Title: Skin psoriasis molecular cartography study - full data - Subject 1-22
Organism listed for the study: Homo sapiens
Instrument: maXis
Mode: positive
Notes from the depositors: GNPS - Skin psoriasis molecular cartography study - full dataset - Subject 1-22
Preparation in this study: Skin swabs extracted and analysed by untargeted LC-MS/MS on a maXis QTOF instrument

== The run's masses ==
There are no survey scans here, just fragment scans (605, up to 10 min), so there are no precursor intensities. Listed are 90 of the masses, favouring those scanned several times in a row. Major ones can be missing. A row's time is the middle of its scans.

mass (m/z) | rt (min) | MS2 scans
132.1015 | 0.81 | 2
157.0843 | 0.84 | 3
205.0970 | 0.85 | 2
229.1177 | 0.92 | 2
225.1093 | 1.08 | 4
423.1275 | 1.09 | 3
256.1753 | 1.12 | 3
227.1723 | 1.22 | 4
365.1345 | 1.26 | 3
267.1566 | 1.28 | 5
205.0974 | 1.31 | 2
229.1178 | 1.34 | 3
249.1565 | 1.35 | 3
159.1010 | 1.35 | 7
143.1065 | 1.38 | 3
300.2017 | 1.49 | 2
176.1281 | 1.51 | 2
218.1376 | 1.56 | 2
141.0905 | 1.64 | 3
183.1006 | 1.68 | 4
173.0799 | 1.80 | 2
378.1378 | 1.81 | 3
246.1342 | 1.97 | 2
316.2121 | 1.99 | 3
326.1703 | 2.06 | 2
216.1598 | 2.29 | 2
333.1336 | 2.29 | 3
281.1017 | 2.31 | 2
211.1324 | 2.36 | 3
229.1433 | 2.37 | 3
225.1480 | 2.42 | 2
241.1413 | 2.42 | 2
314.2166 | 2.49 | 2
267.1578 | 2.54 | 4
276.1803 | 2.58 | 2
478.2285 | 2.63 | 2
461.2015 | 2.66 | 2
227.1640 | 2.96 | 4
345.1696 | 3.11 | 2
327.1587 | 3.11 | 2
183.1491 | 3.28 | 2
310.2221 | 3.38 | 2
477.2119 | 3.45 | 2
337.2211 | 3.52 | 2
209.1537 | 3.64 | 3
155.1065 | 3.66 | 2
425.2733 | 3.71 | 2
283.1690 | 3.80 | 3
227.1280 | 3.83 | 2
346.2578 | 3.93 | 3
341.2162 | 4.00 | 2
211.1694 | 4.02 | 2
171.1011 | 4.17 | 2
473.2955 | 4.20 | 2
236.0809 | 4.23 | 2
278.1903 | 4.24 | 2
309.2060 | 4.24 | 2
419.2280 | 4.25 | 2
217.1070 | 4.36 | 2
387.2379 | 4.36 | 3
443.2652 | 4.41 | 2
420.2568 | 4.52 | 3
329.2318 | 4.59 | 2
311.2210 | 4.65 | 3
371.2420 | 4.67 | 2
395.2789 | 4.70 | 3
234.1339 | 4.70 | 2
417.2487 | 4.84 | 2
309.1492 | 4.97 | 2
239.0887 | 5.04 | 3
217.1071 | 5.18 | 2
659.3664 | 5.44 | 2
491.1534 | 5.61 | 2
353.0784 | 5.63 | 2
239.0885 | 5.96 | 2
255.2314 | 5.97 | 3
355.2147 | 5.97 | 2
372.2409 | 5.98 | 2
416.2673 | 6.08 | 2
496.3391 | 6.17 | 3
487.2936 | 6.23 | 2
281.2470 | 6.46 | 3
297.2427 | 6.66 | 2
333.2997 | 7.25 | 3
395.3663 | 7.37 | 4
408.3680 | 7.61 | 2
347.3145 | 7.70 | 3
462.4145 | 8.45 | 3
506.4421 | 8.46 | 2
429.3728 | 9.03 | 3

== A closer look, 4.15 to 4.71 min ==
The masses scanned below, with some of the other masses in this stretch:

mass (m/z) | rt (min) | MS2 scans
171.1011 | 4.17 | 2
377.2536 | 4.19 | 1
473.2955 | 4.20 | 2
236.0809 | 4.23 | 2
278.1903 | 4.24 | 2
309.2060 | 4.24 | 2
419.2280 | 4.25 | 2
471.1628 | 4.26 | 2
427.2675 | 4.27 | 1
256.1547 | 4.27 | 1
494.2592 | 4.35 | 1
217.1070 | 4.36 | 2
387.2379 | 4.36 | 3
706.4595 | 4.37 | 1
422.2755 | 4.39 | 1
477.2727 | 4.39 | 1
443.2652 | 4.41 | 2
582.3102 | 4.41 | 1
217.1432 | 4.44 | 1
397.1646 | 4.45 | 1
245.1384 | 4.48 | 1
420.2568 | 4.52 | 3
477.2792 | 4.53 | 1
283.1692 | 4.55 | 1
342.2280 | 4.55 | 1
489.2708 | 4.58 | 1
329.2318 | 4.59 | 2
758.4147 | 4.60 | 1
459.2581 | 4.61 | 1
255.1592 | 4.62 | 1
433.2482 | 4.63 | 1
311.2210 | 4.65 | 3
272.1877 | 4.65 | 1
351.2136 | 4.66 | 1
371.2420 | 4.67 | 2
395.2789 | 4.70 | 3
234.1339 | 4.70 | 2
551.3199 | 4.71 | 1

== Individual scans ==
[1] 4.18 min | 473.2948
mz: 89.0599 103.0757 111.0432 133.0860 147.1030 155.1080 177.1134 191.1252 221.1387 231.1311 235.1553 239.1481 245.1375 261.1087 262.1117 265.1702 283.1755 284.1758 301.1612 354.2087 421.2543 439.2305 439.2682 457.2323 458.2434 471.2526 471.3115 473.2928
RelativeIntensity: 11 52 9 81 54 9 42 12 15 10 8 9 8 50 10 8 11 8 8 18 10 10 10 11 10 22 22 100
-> Likely formula C21H44O11 ([M+H]+, ion C21H45O11+).

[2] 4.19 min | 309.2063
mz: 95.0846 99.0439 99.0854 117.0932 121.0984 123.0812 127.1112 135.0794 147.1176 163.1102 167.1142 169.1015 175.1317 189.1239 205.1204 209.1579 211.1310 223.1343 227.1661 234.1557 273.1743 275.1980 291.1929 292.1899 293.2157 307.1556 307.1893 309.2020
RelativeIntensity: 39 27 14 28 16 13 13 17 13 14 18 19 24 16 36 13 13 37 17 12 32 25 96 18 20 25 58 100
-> By mass alone: 127.1112 C8H15O+, 99.0439 C5H7O2+.

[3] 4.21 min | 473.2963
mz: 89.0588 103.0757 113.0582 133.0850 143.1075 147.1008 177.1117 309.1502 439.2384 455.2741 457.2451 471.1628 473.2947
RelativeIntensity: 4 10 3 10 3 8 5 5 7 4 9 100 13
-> Tentative composition C21H45O11+. A better scan would help confirm this. Some main peaks are unassigned, so the spectrum may be mixed.

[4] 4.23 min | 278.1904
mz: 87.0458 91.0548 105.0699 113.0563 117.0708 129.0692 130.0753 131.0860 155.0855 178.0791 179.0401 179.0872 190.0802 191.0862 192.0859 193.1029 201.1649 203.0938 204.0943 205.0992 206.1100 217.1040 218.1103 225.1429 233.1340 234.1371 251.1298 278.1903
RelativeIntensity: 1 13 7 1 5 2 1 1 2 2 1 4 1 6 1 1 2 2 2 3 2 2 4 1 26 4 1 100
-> Ion formula C20H24N+; adduct and structure open. A better scan would help confirm this.

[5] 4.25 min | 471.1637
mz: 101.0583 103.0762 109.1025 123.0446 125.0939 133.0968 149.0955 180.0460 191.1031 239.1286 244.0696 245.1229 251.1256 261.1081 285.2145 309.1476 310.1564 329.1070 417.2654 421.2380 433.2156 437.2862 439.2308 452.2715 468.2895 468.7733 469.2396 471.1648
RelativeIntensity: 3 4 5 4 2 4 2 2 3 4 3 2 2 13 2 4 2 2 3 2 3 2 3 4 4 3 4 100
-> By mass alone: 149.0955 C10H13O+, 133.0968 C5H13N2O2+.

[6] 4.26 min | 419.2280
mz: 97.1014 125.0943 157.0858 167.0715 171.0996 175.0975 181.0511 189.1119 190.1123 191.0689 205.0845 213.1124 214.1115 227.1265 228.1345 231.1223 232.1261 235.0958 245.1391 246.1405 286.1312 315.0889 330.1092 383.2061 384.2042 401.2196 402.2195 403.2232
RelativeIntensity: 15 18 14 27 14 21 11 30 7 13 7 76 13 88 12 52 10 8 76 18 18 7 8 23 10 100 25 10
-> Ion formula C20H35O9+; adduct and structure open.

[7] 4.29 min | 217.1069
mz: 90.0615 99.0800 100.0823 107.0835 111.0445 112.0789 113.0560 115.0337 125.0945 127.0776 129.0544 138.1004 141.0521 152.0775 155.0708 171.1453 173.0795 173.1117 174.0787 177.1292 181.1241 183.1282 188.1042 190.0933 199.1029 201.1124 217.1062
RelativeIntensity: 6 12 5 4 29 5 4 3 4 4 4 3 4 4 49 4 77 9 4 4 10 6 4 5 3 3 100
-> Tentative composition C10H17O5+.

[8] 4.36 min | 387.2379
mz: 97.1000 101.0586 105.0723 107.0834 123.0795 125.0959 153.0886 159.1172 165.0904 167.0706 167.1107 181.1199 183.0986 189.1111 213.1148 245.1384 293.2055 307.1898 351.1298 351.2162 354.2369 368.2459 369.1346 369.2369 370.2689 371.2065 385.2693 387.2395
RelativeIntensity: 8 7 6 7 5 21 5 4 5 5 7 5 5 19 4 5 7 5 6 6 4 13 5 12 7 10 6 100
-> Tentative composition C20H35O7+. A better scan would help confirm this.

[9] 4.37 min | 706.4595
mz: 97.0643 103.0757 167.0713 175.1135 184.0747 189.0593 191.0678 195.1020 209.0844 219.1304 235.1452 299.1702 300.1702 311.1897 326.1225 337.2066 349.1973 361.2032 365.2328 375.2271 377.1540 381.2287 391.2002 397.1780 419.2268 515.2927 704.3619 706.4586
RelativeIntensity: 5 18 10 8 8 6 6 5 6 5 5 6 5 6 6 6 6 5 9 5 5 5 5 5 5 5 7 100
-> By mass alone: 103.0757 C5H11O2+, 97.0643 C6H9O+.

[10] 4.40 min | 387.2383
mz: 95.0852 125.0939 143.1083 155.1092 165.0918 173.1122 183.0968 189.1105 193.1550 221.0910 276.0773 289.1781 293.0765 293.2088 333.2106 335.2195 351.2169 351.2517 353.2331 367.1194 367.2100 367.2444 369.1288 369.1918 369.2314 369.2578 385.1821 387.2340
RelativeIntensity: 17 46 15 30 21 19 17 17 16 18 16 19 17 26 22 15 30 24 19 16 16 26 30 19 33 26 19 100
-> Precursor loses 2 H2O to 351.2169. By mass alone: 95.0852 C7H11+.

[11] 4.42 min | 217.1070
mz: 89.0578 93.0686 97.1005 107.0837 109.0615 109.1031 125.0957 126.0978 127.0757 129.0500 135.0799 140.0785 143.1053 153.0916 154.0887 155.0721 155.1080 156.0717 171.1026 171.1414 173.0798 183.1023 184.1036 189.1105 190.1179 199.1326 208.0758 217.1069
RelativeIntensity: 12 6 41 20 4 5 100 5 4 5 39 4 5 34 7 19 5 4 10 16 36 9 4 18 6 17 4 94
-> Likely formula C10H16O5 ([M+H]+, ion C10H17O5+). Confidence 0.75.
Fragment ions:
- 97.1005 C7H13+
- 125.0957 C8H13O+ (C2H4O4 lost)
- 127.0757 C7H11O2+ (C3H6O3 lost)
- 135.0799 C9H11O+
- 153.0916 C9H13O2+ (CH2O2 + H2O lost)
- 173.0798 C8H13O4+ (C2H4O lost)
- 217.1069 C10H17O5+ (precursor)
Candidates for C10H16O5 [M+H]+, with the chance of each:
- 4-oxosebacic acid, O=C(O)CCCCCC(=O)CCC(=O)O 15%
- none of these 85%

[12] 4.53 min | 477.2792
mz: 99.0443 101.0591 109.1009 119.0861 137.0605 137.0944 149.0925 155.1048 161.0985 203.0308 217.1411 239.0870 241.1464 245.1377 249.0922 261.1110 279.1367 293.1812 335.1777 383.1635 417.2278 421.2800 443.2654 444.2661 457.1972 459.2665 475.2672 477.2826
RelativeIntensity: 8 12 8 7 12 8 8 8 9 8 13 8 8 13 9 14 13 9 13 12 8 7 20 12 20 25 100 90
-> By mass alone: 109.1009 C8H13+, 99.0443 C5H7O2+.

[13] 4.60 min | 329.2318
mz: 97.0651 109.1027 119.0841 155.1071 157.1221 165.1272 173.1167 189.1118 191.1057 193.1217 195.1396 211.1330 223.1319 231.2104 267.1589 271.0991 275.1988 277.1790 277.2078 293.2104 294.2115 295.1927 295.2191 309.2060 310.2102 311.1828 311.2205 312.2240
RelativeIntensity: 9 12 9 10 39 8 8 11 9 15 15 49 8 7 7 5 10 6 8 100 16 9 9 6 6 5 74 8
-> Likely formula C18H32O5 ([M+H]+, ion C18H33O5+). Confidence 0.82.
Fragment ions:
- 97.0651 C6H9O+
- 155.1071 C9H15O2+
- 157.1221 C9H17O2+
- 165.1272 C11H17O+
- 173.1167 C9H17O3+
- 189.1118 C9H17O4+
- 211.1330 C12H19O3+
- 231.2104 C17H27+
- 267.1589 C15H23O4+
- 277.1790 C17H25O3+
- 293.2104 C18H29O3+ (2 H2O lost)
- 311.2205 C18H31O4+ (H2O lost)

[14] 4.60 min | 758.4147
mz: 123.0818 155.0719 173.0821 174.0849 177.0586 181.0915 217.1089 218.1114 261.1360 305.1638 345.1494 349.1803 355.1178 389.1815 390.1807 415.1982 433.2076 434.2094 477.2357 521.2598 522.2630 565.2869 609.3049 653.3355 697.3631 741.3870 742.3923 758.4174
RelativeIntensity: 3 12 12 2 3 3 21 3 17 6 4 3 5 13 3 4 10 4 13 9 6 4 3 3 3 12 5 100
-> Precursor loses NH3 to 741.3870. By mass alone: 173.0821 C9H9N4+.

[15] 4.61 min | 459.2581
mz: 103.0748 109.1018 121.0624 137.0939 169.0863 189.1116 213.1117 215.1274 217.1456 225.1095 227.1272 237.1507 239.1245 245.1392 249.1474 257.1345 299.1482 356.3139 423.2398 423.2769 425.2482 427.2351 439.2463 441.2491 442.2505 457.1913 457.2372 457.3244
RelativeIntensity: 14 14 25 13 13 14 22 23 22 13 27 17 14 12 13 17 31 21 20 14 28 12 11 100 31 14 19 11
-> Tentative composition C23H39O9+.

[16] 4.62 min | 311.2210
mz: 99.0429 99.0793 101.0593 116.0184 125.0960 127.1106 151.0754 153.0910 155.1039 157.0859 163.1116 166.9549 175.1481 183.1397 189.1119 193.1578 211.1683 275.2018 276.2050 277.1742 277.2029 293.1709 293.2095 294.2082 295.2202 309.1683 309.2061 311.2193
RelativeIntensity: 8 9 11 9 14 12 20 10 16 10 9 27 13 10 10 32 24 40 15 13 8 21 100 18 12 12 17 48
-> Ion formula C18H31O4+; adduct and structure open.

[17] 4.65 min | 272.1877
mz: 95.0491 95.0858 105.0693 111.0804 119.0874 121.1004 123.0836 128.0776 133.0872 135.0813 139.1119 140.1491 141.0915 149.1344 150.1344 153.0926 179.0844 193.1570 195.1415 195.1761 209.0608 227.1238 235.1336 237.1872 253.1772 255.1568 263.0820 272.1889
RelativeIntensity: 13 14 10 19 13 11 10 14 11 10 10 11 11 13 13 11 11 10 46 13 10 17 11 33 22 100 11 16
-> By mass alone: 139.1119 C9H15O+, 121.1004 C9H13+, 95.0858 C7H11+.

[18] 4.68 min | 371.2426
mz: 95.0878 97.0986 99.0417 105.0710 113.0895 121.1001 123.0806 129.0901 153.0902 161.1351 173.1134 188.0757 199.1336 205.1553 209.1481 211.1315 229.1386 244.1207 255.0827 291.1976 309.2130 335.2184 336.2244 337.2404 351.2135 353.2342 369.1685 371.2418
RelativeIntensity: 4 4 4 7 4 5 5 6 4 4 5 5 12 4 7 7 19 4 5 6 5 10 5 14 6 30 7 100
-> Tentative composition C20H35O6+. A better scan would help confirm this.

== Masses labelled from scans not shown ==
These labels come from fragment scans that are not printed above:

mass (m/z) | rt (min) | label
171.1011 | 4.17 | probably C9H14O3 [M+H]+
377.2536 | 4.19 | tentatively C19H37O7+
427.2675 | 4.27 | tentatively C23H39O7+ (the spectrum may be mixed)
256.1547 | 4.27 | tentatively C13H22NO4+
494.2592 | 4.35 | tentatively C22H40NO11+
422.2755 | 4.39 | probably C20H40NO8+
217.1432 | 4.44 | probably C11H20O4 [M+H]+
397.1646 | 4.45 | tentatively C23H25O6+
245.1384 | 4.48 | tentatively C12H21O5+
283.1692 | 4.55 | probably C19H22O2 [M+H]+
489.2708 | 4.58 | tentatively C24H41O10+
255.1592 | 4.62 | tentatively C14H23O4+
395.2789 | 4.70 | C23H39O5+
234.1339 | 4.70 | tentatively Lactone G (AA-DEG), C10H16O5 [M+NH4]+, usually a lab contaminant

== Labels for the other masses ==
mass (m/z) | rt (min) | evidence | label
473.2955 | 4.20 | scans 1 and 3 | probably C21H44O11 [M+H]+
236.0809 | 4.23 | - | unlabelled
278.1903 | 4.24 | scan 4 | probably C20H24N+
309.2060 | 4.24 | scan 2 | unlabelled
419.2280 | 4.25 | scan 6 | probably C20H35O9+
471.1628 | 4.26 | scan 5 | unlabelled
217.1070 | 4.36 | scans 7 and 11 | probably C10H16O5 [M+H]+
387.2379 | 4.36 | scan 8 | tentatively C20H35O7+
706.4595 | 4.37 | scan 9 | unlabelled
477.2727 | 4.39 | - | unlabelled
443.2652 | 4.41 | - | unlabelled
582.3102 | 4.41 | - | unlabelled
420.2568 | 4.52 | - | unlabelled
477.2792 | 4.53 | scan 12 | unlabelled
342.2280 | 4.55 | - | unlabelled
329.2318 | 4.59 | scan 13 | probably C18H32O5 [M+H]+
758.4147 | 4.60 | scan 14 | unlabelled
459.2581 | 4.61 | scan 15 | tentatively C23H39O9+
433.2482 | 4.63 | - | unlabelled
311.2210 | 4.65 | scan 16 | probably C18H31O4+
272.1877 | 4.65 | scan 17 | unlabelled
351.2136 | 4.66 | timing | probably [M+Na]+ of the molecule that gives 329.2318 (C18H32O5)
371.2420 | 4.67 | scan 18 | tentatively C20H35O6+
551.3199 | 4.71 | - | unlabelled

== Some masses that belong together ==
- At 4.59 min, 2 masses probably come from one molecule, C18H32O5: 329.2318 [M+H]+ and 351.2136 [M+Na]+.